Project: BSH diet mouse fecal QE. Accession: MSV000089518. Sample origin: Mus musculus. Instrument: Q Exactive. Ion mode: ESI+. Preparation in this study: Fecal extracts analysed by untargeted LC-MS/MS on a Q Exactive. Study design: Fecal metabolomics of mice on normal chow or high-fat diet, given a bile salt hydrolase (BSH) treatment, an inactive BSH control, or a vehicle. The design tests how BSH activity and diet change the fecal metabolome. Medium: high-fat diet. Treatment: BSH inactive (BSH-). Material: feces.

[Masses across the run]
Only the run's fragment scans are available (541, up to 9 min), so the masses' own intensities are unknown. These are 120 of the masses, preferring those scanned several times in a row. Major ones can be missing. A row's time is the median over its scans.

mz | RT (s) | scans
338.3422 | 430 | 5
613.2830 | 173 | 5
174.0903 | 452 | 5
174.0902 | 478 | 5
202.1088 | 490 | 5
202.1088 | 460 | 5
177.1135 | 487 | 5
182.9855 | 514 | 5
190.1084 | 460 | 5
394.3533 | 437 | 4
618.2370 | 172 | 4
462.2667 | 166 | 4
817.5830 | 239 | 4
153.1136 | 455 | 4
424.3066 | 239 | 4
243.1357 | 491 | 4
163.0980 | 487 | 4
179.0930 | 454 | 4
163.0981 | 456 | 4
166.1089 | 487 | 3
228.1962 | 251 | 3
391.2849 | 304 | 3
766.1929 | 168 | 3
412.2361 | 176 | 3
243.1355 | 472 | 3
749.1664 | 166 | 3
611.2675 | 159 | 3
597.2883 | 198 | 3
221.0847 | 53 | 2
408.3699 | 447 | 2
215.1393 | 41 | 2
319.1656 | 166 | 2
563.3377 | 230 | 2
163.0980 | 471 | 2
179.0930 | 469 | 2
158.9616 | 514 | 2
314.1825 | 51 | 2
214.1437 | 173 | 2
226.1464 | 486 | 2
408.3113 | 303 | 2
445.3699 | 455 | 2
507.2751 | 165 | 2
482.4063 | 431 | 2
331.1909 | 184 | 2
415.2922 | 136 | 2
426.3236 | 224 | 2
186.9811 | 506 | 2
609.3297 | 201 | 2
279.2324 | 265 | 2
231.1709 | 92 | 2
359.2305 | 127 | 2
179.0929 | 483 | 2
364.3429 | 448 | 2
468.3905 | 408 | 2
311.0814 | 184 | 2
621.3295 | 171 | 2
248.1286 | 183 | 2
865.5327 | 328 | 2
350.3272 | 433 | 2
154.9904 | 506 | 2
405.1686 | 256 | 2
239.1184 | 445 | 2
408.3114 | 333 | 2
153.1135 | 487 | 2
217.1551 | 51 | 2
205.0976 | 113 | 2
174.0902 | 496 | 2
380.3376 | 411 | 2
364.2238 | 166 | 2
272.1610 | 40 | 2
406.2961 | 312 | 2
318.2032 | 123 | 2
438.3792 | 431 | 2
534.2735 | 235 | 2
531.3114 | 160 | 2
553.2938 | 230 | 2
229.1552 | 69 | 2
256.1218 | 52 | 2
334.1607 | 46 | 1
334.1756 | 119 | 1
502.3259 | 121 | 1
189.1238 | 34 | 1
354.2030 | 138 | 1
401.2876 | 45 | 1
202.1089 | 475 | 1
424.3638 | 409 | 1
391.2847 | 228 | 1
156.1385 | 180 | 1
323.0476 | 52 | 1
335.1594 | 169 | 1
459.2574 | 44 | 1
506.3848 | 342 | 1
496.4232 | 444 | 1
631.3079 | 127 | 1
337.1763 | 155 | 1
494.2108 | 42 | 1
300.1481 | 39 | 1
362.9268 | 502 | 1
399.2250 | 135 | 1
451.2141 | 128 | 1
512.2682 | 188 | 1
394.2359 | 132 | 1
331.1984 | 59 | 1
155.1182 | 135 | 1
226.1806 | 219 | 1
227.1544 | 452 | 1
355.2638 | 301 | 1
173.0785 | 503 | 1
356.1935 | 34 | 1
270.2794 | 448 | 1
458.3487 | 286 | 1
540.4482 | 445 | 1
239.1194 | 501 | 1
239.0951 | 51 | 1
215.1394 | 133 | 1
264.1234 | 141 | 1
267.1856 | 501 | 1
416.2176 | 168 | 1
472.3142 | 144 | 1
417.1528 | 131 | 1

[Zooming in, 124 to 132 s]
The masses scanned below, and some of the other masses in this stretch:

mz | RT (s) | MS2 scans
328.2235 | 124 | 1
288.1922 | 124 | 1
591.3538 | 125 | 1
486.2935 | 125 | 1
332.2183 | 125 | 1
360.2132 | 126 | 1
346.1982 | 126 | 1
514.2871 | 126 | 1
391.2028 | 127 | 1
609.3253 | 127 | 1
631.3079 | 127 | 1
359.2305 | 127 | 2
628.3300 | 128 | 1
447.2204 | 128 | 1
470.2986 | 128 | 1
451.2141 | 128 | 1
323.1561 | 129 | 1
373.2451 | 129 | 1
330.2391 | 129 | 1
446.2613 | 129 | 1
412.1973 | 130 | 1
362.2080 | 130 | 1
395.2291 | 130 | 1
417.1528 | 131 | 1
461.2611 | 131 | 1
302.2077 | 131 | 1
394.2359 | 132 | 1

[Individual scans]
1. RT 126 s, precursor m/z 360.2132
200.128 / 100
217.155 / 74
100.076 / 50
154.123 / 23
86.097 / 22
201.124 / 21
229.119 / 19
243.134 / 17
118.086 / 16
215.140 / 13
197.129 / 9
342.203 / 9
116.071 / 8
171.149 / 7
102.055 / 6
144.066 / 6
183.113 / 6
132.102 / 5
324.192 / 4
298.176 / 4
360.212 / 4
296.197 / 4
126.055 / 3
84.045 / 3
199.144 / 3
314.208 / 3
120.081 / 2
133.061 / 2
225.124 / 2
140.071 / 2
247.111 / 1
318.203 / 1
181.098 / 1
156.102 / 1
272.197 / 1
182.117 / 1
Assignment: C16H30N3O6+; most likely C16H29N3O6 as [M+H]+. No structure assigned.
Annotated peaks:
360.212: C16H30N3O6+ (precursor)
342.203: C16H28N3O5+
324.192: C16H26N3O4+
243.134: C11H19N2O4+
229.119: C10H17N2O4+
217.155: C10H21N2O3+
215.140: C10H19N2O3+
201.124: C9H17N2O3+
200.128: C10H18NO3+
197.129: C10H17N2O2+
183.113: C9H15N2O2+
171.149: C9H19N2O+
154.123: C9H16NO+
144.066: C6H10NO3+
132.102: C6H14NO2+
118.086: C5H12NO2+
116.071: C5H10NO2+
102.055: C4H8NO2+
100.076: C5H10NO+
86.097: C5H12N+

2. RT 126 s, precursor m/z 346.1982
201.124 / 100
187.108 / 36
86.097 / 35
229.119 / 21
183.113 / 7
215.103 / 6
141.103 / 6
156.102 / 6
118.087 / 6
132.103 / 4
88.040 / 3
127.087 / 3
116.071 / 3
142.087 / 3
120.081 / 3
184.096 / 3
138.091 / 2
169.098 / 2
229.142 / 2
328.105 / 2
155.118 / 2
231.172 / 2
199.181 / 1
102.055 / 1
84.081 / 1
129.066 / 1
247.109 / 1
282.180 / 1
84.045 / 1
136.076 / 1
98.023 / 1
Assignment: Tentatively Asp-Leu-Val, CC(C)CC(NC(=O)C(N)CC(=O)O)C(=O)NC(C(=O)O)C(C)C or a related isomer (C15H27N3O6, [M+H]+).
Candidates for C15H27N3O6 [M+H]+, with the chance of each:
Asp-Leu-Val, CC(C)CC(NC(=O)C(N)CC(=O)O)C(=O)NC(C(=O)O)C(C)C 0.08
Asp-Ile-Val, CCC(C)C(NC(=O)C(N)CC(=O)O)C(=O)NC(C(=O)O)C(C)C 0.07
none of these 0.85
Annotated peaks:
229.119: C10H17N2O4+
215.103: C9H15N2O4+
201.124: C9H17N2O3+
187.108: C8H15N2O3+
183.113: C9H15N2O2+
156.102: C8H14NO2+
141.103: C7H13N2O+
132.103: C6H14NO2+
118.087: C5H12NO2+
86.097: C5H12N+

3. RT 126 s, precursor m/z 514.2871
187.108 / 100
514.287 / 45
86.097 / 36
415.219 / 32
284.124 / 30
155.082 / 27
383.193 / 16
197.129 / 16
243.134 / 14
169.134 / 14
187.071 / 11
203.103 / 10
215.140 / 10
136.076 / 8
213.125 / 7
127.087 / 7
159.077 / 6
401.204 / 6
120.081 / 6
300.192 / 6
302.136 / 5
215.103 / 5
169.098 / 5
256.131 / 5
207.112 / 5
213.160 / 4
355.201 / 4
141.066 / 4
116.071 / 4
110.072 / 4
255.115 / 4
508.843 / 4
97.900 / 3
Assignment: Small ions: 169.134 C9H17N2O+, 169.098 C8H13N2O2+, 159.077 C6H11N2O3+, 155.082 C7H11N2O2+, 136.076 C8H10NO+, 127.087 C6H11N2O+, 120.081 C8H10N+, 86.097 C5H12N+. Commonly read as 86.097 (leucine or isoleucine immonium), though other structures fit. Ranked ion formulas (unconfirmed): C23H40N5O8+ 0.09.

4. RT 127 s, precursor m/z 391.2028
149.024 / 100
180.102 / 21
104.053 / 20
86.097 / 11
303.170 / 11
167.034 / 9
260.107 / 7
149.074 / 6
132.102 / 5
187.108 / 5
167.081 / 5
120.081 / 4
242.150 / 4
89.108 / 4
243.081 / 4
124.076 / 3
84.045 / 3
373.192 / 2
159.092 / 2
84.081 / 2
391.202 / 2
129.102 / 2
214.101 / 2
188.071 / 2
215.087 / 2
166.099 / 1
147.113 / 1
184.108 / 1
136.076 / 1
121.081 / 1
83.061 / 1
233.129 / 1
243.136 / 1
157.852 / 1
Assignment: Small ions: 132.102 C6H14NO2+, 86.097 C5H12N+. Ranked ion formulas (unconfirmed): C24H27N2O3+ 0.33.

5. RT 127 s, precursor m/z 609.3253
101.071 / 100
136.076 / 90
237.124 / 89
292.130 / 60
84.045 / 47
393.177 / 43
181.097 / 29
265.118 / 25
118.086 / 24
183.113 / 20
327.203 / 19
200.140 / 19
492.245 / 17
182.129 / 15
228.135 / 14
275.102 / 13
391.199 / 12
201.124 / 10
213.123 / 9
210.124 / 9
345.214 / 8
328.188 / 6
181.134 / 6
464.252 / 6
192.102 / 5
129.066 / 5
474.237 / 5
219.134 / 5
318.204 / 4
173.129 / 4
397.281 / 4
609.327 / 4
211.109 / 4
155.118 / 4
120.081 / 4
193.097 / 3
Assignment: Small ions: 136.076 C8H10NO+, 118.086 C5H12NO2+, 101.071 C4H9N2O+, 84.045 C4H6NO+. Commonly read as 136.076 (tyrosine immonium), 84.045 (glutamate or glutamine fragment), though other structures fit. Ranked ion formulas (unconfirmed): C28H45N6O9+ 0.26.

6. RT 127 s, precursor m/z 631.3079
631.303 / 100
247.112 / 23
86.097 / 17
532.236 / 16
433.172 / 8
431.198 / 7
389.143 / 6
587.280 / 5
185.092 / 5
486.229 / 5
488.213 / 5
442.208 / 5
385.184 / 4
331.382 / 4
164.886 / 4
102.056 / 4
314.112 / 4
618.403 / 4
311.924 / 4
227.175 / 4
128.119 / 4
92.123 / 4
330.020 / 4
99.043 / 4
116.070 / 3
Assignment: Small ions: 116.070 C5H10NO2+, 102.056 C4H8NO2+, 86.097 C5H12N+. Commonly read as 86.097 (leucine or isoleucine immonium), though other structures fit.

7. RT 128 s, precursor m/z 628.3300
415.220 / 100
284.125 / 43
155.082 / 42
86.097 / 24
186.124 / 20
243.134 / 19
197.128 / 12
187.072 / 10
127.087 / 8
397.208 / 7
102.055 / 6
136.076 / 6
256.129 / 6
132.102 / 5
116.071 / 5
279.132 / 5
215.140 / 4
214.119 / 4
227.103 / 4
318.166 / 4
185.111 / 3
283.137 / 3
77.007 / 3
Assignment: C27H46N7O10+; most likely C27H45N7O10 as [M+H]+. No structure assigned.
Annotated peaks:
415.220: C18H31N4O7+
284.125: C12H18N3O5+
256.129: C11H18N3O4+
243.134: C11H19N2O4+
197.128: C10H17N2O2+
187.072: C7H11N2O4+
186.124: C8H16N3O2+
155.082: C7H11N2O2+
136.076: C8H10NO+
132.102: C6H14NO2+
127.087: C6H11N2O+
116.071: C5H10NO2+
102.055: C4H8NO2+
86.097: C5H12N+

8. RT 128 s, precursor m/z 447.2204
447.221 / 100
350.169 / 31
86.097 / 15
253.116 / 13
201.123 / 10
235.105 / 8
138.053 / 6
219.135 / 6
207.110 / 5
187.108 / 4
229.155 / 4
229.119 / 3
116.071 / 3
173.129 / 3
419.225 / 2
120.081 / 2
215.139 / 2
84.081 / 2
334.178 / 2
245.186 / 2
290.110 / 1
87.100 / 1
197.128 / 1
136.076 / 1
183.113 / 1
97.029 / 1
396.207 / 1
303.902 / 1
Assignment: C20H32N4NaO6+; most likely C20H32N4O6 as [M+Na]+. No structure assigned. Class: Polypeptides.
Annotated peaks:
447.221: C20H32N4NaO6+ (precursor)
350.169: C15H25N3NaO5+
290.110: C12H17N3NaO4+
253.116: C10H18N2NaO4+
245.186: C12H25N2O3+
235.105: C10H16N2NaO3+
229.155: C11H21N2O3+
229.119: C10H17N2O4+
219.135: C9H19N2O4+
215.139: C10H19N2O3+
207.110: C9H16N2NaO2+
201.123: C9H17N2O3+
187.108: C8H15N2O3+
173.129: C8H17N2O2+
138.053: C5H9NNaO2+
120.081: C8H10N+
116.071: C5H10NO2+
86.097: C5H12N+
84.081: C5H10N+

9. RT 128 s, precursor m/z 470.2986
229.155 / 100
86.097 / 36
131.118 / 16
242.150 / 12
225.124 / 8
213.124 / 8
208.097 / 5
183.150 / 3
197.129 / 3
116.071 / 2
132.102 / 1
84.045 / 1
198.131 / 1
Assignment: Best ion formula, uncertain: C22H40N5O6+.
Annotated peaks:
242.150: C11H20N3O3+
229.155: C11H21N2O3+
225.124: C11H17N2O3+
213.124: C10H17N2O3+
208.097: C11H14NO3+
131.118: C6H15N2O+
86.097: C5H12N+

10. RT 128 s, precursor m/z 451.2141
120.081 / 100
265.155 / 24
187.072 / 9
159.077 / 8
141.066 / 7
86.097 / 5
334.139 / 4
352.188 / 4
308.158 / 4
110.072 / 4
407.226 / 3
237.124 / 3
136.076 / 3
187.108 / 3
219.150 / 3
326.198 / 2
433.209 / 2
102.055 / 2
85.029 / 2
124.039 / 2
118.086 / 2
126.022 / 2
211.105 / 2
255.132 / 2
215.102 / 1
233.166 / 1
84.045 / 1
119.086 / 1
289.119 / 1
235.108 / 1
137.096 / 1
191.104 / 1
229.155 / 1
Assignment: Small ions: 159.077 C6H11N2O3+, 141.066 C6H9N2O2+, 120.081 C8H10N+. Commonly read as 120.081 (phenylalanine immonium), though other structures fit.

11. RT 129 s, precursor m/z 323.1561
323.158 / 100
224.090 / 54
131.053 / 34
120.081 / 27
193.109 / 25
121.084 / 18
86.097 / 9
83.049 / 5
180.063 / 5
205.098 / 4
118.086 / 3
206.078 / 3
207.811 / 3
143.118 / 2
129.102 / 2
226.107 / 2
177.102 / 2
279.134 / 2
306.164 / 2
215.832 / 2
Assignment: Best ion formula, uncertain: C14H24N2NaO5+.
Annotated peaks:
323.158: C14H24N2NaO5+ (precursor)
226.107: C11H16NO4+
224.090: C9H15NNaO4+
205.098: C11H13N2O2+
193.109: C11H15NO2+•
180.063: C7H11NNaO3+
177.102: C10H13N2O+
143.118: C7H15N2O+
129.102: C6H13N2O+
120.081: C8H10N+
118.086: C5H12NO2+
86.097: C5H12N+
83.049: C5H7O+

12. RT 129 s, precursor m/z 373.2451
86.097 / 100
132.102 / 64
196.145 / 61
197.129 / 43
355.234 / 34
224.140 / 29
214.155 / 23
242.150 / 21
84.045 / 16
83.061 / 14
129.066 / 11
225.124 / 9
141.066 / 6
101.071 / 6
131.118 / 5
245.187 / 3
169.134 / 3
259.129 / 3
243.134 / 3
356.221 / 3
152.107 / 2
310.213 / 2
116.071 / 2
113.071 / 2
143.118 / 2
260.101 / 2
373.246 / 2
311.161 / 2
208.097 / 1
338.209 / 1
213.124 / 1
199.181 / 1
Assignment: C17H33N4O5+; most likely C17H32N4O5 as [M+H]+. No structure assigned.
Candidates for C17H32N4O5 [M+H]+, with the chance of each:
Gln-Ile-Leu, CCC(C)C(NC(=O)C(N)CCC(N)=O)C(=O)NC(CC(C)C)C(=O)O 0.08
Gln-Leu-Ile, CCC(C)C(NC(=O)C(CC(C)C)NC(=O)C(N)CCC(N)=O)C(=O)O 0.05
Gln-Leu-Leu, CC(C)CC(NC(=O)C(CC(C)C)NC(=O)C(N)CCC(N)=O)C(=O)O 0.05
none of these 0.82
Annotated peaks:
373.246: C17H33N4O5+ (precursor)
355.234: C17H31N4O4+
242.150: C11H20N3O3+
225.124: C11H17N2O3+
224.140: C11H18N3O2+
214.155: C10H20N3O2+
197.129: C10H17N2O2+
196.145: C10H18N3O+
141.066: C6H9N2O2+
132.102: C6H14NO2+
131.118: C6H15N2O+
129.066: C5H9N2O2+
101.071: C4H9N2O+
86.097: C5H12N+
84.045: C4H6NO+
83.061: C4H7N2+

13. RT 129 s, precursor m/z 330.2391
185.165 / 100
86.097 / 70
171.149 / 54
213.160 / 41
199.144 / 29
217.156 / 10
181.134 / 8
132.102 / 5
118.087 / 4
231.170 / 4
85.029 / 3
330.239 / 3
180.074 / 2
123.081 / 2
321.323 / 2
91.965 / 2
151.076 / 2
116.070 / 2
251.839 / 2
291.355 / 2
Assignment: C16H32N3O4+; most likely C16H31N3O4 as [M+H]+. No structure assigned.
Candidates for C16H31N3O4 [M+H]+, with the chance of each:
Leu-Val-Val, CC(C)CC(N)C(=O)NC(C(=O)NC(C(=O)O)C(C)C)C(C)C 0.08
Ile-Val-Val, CCC(C)C(N)C(=O)NC(C(=O)NC(C(=O)O)C(C)C)C(C)C 0.04
none of these 0.88
Annotated peaks:
330.239: C16H32N3O4+ (precursor)
217.156: C10H21N2O3+
213.160: C11H21N2O2+
199.144: C10H19N2O2+
185.165: C10H21N2O+
181.134: C10H17N2O+
171.149: C9H19N2O+
132.102: C6H14NO2+
86.097: C5H12N+

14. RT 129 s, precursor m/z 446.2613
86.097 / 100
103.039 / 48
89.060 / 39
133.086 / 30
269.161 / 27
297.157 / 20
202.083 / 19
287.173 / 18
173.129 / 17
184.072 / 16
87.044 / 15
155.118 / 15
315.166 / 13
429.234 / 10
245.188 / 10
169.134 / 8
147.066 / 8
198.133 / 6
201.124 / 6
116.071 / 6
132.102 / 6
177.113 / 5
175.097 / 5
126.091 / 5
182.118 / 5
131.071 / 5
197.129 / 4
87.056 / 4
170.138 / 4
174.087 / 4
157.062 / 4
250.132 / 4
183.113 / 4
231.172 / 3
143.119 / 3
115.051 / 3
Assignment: C19H36N5O7+; most likely C19H35N5O7 as [M+H]+. No structure assigned.
Annotated peaks:
429.234: C19H33N4O7+
315.166: C13H23N4O5+
297.157: C13H21N4O4+
287.173: C12H23N4O4+
269.161: C12H21N4O3+
245.188: C15H23N3+•
202.083: C7H12N3O4+
201.124: C9H17N2O3+
197.129: C10H17N2O2+
184.072: C7H10N3O3+
182.118: C10H16NO2+
175.097: C8H15O4+
174.087: C6H12N3O3+
173.129: C8H17N2O2+
169.134: C9H17N2O+
155.118: C8H15N2O+
133.086: C6H13O3+
132.102: C6H14NO2+
131.071: C6H11O3+
126.091: C7H12NO+
116.071: C5H10NO2+
103.039: C4H7O3+
89.060: C4H9O2+
87.056: C3H7N2O+
87.044: C4H7O2+
86.097: C5H12N+

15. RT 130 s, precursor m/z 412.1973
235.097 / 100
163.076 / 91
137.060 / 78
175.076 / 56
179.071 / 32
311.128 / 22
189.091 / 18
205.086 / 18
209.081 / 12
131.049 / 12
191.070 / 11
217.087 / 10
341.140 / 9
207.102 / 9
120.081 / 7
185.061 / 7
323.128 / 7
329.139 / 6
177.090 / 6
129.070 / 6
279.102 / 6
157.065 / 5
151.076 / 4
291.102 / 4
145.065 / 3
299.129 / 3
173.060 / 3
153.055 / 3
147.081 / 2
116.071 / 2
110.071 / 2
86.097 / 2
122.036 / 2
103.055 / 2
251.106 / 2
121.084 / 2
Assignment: C20H30NO8+; most likely C20H26O8 as [M+NH4]+. No structure assigned.
Annotated peaks:
341.140: C20H21O5+
329.139: C19H21O5+
323.128: C20H19O4+
311.128: C19H19O4+
279.102: C18H15O3+
235.097: C13H15O4+
217.087: C13H13O3+
209.081: C11H13O4+
207.102: C12H15O3+
205.086: C12H13O3+
191.070: C11H11O3+
189.091: C12H13O2+
185.061: C12H9O2+
179.071: C10H11O3+
175.076: C11H11O2+
163.076: C10H11O2+
157.065: C11H9O+
151.076: C9H11O2+
137.060: C8H9O2+
131.049: C9H7O+
129.070: C10H9+

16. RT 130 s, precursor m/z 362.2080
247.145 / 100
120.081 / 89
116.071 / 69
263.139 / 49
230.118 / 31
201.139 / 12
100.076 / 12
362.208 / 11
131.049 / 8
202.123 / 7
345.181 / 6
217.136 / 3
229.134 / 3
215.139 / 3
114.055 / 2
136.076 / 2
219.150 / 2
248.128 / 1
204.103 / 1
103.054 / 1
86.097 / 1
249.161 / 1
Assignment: Tentatively Val-Phe-Pro, CC(C)C(N)C(=O)NC(Cc1ccccc1)C(=O)N1CCCC1C(=O)O or a related isomer (C19H27N3O4, [M+H]+). Class: Carboxylic acids and derivatives.
Annotated peaks:
362.208: C19H28N3O4+ (precursor)
345.181: C19H25N2O4+
263.139: C14H19N2O3+
247.145: C14H19N2O2+
230.118: C14H16NO2+
202.123: C13H16NO+
201.139: C13H17N2+
131.049: C9H7O+
120.081: C8H10N+
116.071: C5H10NO2+
100.076: C5H10NO+

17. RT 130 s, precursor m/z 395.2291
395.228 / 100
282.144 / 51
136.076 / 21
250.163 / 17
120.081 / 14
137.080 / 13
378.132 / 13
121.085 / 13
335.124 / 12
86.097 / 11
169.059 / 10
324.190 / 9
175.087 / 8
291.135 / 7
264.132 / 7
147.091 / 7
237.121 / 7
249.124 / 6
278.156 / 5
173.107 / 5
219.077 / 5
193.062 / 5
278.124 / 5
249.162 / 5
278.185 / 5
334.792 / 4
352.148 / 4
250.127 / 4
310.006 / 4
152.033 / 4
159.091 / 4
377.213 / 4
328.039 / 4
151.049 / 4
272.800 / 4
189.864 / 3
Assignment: Small ions: 173.107 C11H13N2+, 159.091 C10H11N2+, 147.091 C9H11N2+, 136.076 C8H10NO+, 120.081 C8H10N+, 86.097 C5H12N+. Commonly read as 136.076 (tyrosine immonium), 120.081 (phenylalanine immonium), 86.097 (leucine or isoleucine immonium), though other structures fit.

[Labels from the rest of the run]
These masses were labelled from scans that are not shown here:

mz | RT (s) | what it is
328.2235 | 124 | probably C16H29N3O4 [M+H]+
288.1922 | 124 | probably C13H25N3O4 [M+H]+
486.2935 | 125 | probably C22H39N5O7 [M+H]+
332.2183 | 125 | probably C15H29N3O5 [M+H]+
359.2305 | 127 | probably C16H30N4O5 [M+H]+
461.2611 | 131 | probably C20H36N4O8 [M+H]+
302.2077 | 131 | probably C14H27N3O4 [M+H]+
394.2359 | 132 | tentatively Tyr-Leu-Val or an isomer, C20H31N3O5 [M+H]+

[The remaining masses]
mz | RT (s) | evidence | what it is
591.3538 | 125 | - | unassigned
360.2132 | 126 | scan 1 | probably C16H29N3O6 [M+H]+
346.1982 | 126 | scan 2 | tentatively Asp-Leu-Val or an isomer, C15H27N3O6 [M+H]+
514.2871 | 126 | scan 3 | unassigned
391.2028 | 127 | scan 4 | unassigned
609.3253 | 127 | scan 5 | unassigned
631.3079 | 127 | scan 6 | unassigned
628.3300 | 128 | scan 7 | probably C27H45N7O10 [M+H]+
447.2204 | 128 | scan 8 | probably C20H32N4O6 [M+Na]+
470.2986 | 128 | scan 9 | tentatively C22H40N5O6+
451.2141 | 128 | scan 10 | unassigned
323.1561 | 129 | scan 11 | tentatively C14H24N2NaO5+
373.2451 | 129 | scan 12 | probably C17H32N4O5 [M+H]+
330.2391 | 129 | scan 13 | probably C16H31N3O4 [M+H]+
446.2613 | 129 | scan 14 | probably C19H35N5O7 [M+H]+
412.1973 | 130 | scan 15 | probably C20H26O8 [M+NH4]+
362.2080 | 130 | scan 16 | tentatively Val-Phe-Pro or an isomer, C19H27N3O4 [M+H]+
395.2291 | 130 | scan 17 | unassigned
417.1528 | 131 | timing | probably [M+Na]+ of the molecule that gives 412.1973 (C20H26O8)

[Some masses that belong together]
- At 130 s, 2 masses probably come from one molecule, C20H26O8: 412.1973 [M+NH4]+ and 417.1528 [M+Na]+.